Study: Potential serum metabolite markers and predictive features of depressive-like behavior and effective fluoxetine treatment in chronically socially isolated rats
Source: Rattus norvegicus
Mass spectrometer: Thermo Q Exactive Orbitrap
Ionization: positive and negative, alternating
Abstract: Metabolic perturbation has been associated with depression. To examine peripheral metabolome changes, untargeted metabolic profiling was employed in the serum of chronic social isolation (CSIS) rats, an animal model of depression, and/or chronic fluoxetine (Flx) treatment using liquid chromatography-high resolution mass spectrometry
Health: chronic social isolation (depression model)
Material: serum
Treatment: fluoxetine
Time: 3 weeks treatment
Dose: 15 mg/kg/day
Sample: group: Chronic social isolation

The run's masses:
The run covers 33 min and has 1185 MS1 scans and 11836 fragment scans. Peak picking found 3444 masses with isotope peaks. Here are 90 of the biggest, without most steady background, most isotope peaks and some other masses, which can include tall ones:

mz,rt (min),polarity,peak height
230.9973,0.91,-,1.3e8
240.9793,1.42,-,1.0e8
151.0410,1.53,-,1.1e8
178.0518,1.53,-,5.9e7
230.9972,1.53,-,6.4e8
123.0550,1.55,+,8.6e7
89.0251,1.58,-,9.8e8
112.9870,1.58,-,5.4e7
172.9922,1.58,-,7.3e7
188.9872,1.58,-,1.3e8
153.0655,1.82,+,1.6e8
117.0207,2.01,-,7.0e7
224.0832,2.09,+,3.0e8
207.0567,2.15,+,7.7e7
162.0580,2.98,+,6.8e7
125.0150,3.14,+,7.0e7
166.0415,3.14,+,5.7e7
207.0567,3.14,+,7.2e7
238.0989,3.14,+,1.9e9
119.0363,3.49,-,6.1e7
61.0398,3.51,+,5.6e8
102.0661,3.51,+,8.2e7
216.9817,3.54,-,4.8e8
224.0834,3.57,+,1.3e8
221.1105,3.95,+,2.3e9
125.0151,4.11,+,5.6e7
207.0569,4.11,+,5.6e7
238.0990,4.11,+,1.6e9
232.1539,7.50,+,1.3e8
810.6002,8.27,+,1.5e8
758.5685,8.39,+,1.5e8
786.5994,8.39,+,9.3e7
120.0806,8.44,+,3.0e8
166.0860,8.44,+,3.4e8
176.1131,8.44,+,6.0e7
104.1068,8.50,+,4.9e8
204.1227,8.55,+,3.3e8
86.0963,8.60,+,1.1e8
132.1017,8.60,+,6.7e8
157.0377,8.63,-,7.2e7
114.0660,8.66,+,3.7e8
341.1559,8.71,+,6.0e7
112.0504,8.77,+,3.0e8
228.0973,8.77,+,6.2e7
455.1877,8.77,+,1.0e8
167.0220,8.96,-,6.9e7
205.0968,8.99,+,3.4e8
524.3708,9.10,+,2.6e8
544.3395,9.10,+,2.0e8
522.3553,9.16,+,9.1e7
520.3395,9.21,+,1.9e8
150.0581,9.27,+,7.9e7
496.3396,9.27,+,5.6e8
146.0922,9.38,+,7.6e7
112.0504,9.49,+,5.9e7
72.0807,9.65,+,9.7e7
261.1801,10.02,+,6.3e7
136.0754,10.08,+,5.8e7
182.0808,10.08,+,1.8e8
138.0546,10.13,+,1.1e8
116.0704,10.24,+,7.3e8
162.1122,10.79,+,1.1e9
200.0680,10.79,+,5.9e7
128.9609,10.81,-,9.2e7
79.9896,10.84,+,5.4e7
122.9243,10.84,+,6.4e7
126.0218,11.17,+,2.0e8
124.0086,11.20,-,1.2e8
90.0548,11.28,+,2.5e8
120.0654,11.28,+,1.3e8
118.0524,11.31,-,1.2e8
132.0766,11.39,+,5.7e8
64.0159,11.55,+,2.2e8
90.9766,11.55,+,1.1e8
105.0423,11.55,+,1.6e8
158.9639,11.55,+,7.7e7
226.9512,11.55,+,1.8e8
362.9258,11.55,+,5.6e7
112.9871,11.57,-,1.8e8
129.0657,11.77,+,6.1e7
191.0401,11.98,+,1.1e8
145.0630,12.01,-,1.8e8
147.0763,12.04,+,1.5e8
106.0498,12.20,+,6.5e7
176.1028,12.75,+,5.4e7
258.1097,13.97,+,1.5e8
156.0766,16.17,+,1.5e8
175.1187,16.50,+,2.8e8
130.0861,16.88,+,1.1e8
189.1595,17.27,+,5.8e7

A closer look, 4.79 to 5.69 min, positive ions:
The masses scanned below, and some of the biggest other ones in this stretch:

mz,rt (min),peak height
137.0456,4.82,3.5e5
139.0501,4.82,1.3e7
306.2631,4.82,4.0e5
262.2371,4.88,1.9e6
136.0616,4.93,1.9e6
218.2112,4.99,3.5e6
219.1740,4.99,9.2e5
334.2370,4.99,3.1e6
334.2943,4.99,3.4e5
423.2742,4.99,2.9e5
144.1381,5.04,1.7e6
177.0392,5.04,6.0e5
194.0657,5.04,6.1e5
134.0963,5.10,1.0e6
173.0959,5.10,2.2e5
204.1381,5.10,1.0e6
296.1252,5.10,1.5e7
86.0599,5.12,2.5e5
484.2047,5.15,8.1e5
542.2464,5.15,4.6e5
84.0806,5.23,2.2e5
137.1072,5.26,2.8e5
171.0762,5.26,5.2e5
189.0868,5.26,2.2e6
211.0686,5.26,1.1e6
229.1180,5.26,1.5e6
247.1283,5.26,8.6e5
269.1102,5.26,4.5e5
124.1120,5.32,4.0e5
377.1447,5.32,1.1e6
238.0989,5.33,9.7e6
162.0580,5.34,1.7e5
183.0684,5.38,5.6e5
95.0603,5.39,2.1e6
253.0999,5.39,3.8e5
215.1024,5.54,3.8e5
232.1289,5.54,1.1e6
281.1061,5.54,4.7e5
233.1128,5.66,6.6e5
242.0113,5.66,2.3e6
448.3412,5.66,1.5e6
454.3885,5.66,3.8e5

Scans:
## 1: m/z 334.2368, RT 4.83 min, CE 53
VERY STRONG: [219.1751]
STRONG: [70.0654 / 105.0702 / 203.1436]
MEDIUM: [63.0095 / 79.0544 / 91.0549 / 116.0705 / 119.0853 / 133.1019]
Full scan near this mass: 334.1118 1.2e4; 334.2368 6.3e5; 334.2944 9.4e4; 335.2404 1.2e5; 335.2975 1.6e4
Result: C20H32NO3+; most likely C20H31NO3 as [M+H]+. No structure assigned.
Structure candidates for C20H31NO3 [M+H]+, most likely first:
- 19% CC(C)(C)c1cc(CN2CCCC2C(=O)O)cc(C(C)(C)C)c1O (in silico)
- 81% none of these
Peaks:
- 219.1751: C15H23O+
- 203.1436: C14H19O+
- 133.1019: C10H13+
- 119.0853: C9H11+
- 116.0705: C5H10NO2+
- 105.0702: C8H9+
- 91.0549: C7H7+
- 79.0544: C6H7+
- 70.0654: C4H8N+

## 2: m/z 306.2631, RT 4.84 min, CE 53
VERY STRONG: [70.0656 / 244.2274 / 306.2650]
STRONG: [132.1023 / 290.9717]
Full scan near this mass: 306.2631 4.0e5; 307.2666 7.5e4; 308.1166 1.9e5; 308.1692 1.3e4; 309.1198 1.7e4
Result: C16H36NO4+; most likely C16H35NO4 as [M+H]+. No structure assigned.
Structure candidates for C16H35NO4 [M+H]+, most likely first:
- 12% 2-[2-[2-(2-hydroxyethoxy)ethyl-octylamino]ethoxy]ethanol, CCCCCCCCN(CCOCCO)CCOCCO
- 88% none of these
Peaks:
- 306.2650: C16H36NO4+ (precursor)
- 244.2274: C14H30NO2+ (loss of C2H6O2)
- 132.1023: C6H14NO2+
- 70.0656: C4H8N+

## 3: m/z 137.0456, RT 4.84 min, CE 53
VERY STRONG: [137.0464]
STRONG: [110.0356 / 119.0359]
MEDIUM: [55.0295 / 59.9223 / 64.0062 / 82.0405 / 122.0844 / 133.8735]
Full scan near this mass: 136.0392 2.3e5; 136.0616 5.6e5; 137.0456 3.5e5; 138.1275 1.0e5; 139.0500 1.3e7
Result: C5H5N4O+; most likely C5H4N4O as [M+H]+. No structure assigned.
Structure candidates for C5H4N4O [M+H]+, most likely first:
- 47% Allopurinol, Oc1ncnc2n[nH]cc12
- 7% Hypoxanthine, Oc1ncnc2nc[nH]c12
- 46% none of these
Peaks:
- 137.0464: C5H5N4O+ (precursor)
- 119.0359: C5H3N4+ (loss of H2O)
- 110.0356: C4H4N3O+ (loss of HCN)
- 82.0405: C3H4N3+ (loss of C2HNO)
- 64.0062: C3N2+•
- 55.0295: C2H3N2+ (loss of C3H2N2O)

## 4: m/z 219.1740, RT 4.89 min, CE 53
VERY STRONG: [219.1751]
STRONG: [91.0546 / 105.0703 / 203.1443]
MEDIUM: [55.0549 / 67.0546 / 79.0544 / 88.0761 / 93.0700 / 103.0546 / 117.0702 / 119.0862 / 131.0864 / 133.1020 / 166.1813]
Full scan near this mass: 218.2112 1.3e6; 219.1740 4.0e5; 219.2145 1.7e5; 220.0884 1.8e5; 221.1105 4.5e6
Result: The ion is C15H23O+.
Peaks:
- 219.1751: C15H23O+ (precursor)
- 203.1443: C14H19O+ (loss of CH4)
- 133.1020: C10H13+ (loss of C5H10O)
- 131.0864: C10H11+ (loss of C5H12O)
- 119.0862: C9H11+
- 117.0702: C9H9+
- 105.0703: C8H9+
- 103.0546: C8H7+
- 93.0700: C7H9+
- 91.0546: C7H7+
- 79.0544: C6H7+
- 67.0546: C5H7+
- 55.0549: C4H7+

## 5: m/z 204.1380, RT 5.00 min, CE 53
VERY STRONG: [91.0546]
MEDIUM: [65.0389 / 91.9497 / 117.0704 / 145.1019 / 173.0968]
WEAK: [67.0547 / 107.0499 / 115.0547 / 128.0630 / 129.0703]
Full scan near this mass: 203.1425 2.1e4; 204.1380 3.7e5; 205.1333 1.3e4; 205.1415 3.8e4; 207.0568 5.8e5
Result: The ion is C13H18NO+.
Peaks:
- 173.0968: C12H13O+ (loss of CH5N)
- 145.1019: C11H13+ (loss of C2H5NO)
- 129.0703: C10H9+ (loss of C3H9NO)
- 117.0704: C9H9+ (loss of C4H9NO)
- 115.0547: C9H7+ (loss of C4H11NO)
- 107.0499: C7H7O+ (loss of C6H11N)
- 91.0546: C7H7+
- 67.0547: C5H7+
- 65.0389: C5H5+

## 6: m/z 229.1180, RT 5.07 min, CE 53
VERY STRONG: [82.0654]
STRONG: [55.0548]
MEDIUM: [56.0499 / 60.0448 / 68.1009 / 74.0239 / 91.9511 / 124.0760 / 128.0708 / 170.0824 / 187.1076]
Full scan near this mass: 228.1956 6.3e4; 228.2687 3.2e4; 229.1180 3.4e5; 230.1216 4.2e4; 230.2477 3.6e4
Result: The ion is C10H17N2O4+. Class: Carboxylic acids and derivatives.
Peaks:
- 187.1076: C8H15N2O3+ (loss of C2H2O)
- 170.0824: C8H12NO3+ (loss of C2H5NO)
- 128.0708: C6H10NO2+
- 124.0760: C7H10NO+
- 82.0654: C5H8N+
- 74.0239: C2H4NO2+
- 60.0448: C2H6NO+
- 56.0499: C3H6N+
- 55.0548: C4H7+

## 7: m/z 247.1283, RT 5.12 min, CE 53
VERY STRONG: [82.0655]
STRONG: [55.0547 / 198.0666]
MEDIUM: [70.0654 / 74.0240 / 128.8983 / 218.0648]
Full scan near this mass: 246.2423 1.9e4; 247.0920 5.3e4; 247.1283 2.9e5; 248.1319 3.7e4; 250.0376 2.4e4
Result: C10H19N2O5+; most likely C10H18N2O5 as [M+H]+. No structure assigned. Class: Carboxylic acids and derivatives.
Peaks:
- 82.0655: C5H8N+
- 74.0240: C2H4NO2+
- 70.0654: C4H8N+
- 55.0547: C4H7+

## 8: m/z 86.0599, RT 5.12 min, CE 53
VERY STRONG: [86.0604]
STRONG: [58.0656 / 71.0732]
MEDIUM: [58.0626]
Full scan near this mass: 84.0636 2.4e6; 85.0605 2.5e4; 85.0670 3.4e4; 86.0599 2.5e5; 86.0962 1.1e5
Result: The ion is C4H8NO+.
Structure candidates for C4H7NO [M+H]+, most likely first:
- 24% 1,3-dimethylaziridin-2-one, CC1C(=O)N1C
- 9% Methacrylamide, C=C(C)C(N)=O
- 4% 2-methyl-2H-oxet-3-amine, CC1OC=C1N
- 63% none of these
Peaks:
- 86.0604: C4H8NO+ (precursor)
- 58.0656: C3H8N+ (loss of CO)

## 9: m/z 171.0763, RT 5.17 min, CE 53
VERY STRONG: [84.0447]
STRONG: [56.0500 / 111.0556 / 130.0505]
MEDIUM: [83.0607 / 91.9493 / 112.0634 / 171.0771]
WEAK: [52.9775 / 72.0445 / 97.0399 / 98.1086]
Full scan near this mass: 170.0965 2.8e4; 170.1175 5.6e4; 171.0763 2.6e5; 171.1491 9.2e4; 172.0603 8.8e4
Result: The ion is C7H11N2O3+.
Peaks:
- 171.0771: C7H11N2O3+ (precursor)
- 130.0505: C5H8NO3+ (loss of C2H3N)
- 111.0556: C5H7N2O+ (loss of C2H4O2)
- 97.0399: C4H5N2O+ (loss of C3H6O2)
- 84.0447: C4H6NO+ (loss of C3H5NO2)
- 83.0607: C4H7N2+ (loss of C3H4O3)
- 56.0500: C3H6N+

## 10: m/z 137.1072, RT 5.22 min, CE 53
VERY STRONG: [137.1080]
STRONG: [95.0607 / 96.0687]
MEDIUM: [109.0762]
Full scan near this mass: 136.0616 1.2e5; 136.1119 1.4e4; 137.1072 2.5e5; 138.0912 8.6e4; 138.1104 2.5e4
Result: The ion is C8H13N2+.
Peaks:
- 137.1080: C8H13N2+ (precursor)
- 109.0762: C6H9N2+ (loss of C2H4)
- 95.0607: C5H7N2+ (loss of C3H6)

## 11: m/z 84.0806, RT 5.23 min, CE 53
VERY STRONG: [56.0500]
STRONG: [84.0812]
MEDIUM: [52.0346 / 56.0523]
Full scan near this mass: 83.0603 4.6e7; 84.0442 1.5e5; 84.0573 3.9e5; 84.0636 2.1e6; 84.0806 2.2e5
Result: C5H10N+; most likely C5H9N as [M+H]+. No structure assigned. The spectrum may be mixed.
Structure candidates for C5H9N [M+H]+, most likely first:
- 14% 2-Methylbutyronitrile, CCC(C)C#N
- 86% none of these
Peaks:
- 84.0812: C5H10N+ (precursor)
- 56.0500: C3H6N+ (loss of C2H4)

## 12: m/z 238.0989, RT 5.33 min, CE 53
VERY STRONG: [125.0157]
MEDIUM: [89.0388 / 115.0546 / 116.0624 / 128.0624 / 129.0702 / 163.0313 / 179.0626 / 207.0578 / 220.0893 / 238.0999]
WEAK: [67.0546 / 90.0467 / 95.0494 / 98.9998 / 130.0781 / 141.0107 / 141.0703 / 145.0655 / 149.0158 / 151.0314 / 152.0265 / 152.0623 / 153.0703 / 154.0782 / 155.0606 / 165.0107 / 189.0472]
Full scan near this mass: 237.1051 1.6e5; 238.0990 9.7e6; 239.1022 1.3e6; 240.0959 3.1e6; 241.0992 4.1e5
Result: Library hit: Ketamine; C13H16ClNO; [M+H]+; CNC1(c2ccccc2Cl)CCCCC1=O. No standard was run, so an isomer is possible. Compound class: Benzene and substituted derivatives.
Peaks:
- 238.0999: C13H17ClNO+ (precursor)
- 165.0107: C9H6ClO+ (loss of C4H11N)
- 163.0313: C10H8Cl+ (loss of C3H9NO)
- 152.0265: C8H7ClN+ (loss of C5H10O)
- 151.0314: C9H8Cl+ (loss of C4H9NO)
- 149.0158: C9H6Cl+ (loss of C4H11NO)
- 141.0703: C11H9+
- 141.0107: C7H6ClO+ (loss of C6H11N)
- 129.0702: C10H9+
- 125.0157: C7H6Cl+ chlorobenzyl
- 115.0546: C9H7+
- 98.9998: C5H4Cl+
- 89.0388: C7H5+
- 67.0546: C5H7+

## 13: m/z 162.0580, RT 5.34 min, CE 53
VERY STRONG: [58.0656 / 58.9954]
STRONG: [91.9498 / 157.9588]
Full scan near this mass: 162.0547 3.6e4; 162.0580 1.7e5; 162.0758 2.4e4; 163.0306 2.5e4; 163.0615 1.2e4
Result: The ion is C6H12NO2S+. Class: Carboxylic acids and derivatives.
Peaks:
- 58.9954: C2H3S+
- 58.0656: C3H8N+

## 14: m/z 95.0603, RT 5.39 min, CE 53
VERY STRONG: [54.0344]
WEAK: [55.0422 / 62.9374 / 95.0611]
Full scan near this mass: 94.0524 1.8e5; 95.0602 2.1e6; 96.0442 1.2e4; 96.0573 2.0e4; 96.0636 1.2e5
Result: The ion is C5H7N2+.
Peaks:
- 95.0611: C5H7N2+ (precursor)
- 54.0344: C3H4N+ (loss of C2H3N)

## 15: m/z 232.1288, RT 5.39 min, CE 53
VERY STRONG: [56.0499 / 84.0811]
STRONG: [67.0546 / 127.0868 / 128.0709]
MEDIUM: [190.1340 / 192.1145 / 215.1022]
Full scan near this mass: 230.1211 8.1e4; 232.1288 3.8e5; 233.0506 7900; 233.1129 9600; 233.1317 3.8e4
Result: C9H18N3O4+; most likely C9H17N3O4 as [M+H]+. No structure assigned. Class: Carboxylic acids and derivatives.
Structure candidates, most likely first:
- 35% N-acetylhomocitrulline, CC(=O)NC(CCCCNC(N)=O)C(=O)O as [M+H]+
- 3% N6-[(2-Propynyloxy)carbonyl]-lysine, C#COC(=O)NCCCCC(N)C(=O)O as [M+NH4]+
- 62% none of these
Peaks:
- 128.0709: C6H10NO2+
- 127.0868: C6H11N2O+
- 84.0811: C5H10N+
- 67.0546: C5H7+
- 56.0499: C3H6N+

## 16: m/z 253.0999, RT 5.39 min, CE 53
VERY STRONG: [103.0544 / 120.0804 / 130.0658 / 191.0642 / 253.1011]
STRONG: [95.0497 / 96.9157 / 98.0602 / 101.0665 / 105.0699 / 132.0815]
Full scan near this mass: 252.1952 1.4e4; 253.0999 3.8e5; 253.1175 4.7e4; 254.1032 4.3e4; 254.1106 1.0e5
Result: The ion is C12H17N2O2S+.
Peaks:
- 253.1011: C12H17N2O2S+ (precursor)
- 191.0642: C10H11N2S+ (loss of C2H6O2)
- 132.0815: C9H10N+
- 130.0658: C9H8N+
- 120.0804: C8H10N+
- 105.0699: C8H9+
- 103.0544: C8H7+
- 98.0602: C5H8NO+
- 95.0497: C6H7O+

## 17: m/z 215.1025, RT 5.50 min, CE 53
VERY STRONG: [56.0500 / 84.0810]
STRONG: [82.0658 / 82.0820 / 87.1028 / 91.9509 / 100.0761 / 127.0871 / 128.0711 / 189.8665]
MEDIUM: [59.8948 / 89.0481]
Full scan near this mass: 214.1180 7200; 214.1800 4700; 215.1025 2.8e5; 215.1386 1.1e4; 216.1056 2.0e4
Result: Comes out with scan 15, and together they fit one molecule, C9H17N3O4, as [M+H]+ there and [M+H-NH3]+ here. That would make the ion C9H15N2O4+.
Peaks:
- 128.0711: C6H10NO2+ (loss of C3H5NO2)
- 127.0871: C6H11N2O+ (loss of C3H4O3)
- 100.0761: C5H10NO+
- 84.0810: C5H10N+
- 82.0658: C5H8N+
- 56.0500: C3H6N+

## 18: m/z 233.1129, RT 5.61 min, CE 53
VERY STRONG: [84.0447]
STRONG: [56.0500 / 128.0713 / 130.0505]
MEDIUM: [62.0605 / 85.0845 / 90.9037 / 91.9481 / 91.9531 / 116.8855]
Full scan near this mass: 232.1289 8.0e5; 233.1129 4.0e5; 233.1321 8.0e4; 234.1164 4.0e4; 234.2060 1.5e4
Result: C9H17N2O5+; most likely C9H16N2O5 as [M+H]+. No structure assigned. Class: Carboxylic acids and derivatives.
Structure candidates for C9H16N2O5 [M+H]+, most likely first:
- 16% 2-acetamido-5-(2-hydroxyethylamino)-5-oxopentanoic acid, CC(=O)NC(CCC(=O)NCCO)C(=O)O (in silico)
- 84% none of these
Peaks:
- 130.0505: C5H8NO3+
- 128.0713: C6H10NO2+
- 84.0447: C4H6NO+
- 62.0605: C2H8NO+
- 56.0500: C3H6N+

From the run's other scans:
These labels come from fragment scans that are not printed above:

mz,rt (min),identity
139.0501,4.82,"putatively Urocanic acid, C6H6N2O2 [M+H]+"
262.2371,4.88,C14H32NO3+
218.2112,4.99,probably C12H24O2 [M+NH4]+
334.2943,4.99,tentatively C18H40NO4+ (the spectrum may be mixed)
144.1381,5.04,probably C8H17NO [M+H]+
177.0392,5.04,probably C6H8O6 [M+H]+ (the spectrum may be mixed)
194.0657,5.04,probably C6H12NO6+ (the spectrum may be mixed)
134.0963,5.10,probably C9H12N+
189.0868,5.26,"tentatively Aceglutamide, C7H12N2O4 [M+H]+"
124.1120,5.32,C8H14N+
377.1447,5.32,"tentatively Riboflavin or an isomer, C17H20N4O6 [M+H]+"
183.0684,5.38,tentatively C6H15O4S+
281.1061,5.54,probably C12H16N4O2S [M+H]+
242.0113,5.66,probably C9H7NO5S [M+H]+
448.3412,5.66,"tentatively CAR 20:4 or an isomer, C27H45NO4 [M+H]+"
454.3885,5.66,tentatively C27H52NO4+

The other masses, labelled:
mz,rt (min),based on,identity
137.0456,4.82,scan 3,probably C5H4N4O [M+H]+
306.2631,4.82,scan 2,probably C16H35NO4 [M+H]+
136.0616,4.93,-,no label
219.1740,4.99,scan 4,C15H23O+
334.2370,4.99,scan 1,probably C20H31NO3 [M+H]+
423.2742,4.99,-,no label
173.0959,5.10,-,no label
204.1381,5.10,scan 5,C13H18NO+
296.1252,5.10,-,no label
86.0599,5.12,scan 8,C4H8NO+
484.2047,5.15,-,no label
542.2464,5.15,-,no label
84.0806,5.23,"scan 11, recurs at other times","probably C5H9N [M+H]+ (the spectrum may be mixed) (perhaps background, or a peak's tail)"
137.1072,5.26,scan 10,C8H13N2+
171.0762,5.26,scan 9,C7H11N2O3+
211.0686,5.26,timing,probably [M+Na]+ of the molecule that gives 189.0868 (tentatively Aceglutamide)
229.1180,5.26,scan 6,C10H17N2O4+
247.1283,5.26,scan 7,probably C10H18N2O5 [M+H]+
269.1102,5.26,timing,probably [M+Na]+ of the molecule that gives 247.1283 (C10H18N2O5)
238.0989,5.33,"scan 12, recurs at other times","putatively Ketamine, C13H16ClNO [M+H]+ (perhaps background, or a peak's tail)"
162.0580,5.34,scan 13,C6H12NO2S+
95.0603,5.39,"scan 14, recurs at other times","C5H7N2+ (perhaps background, or a peak's tail)"
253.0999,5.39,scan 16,C12H17N2O2S+
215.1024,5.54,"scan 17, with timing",probably [M+H-NH3]+ of the molecule that gives 232.1289 (C9H17N3O4)
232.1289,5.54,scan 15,probably C9H17N3O4 [M+H]+
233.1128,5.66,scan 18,probably C9H16N2O5 [M+H]+

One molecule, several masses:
- At 5.26 min, 2 masses probably come from one molecule, tentatively Aceglutamide (C7H12N2O4): 189.0868 [M+H]+ and 211.0686 [M+Na]+.
- At 5.26 min, 2 masses probably come from one molecule, C10H18N2O5: 247.1283 [M+H]+ and 269.1102 [M+Na]+.
- At 5.54 min, 2 masses probably come from one molecule, C9H17N3O4: 232.1289 [M+H]+ and 215.1024 [M+H-NH3]+.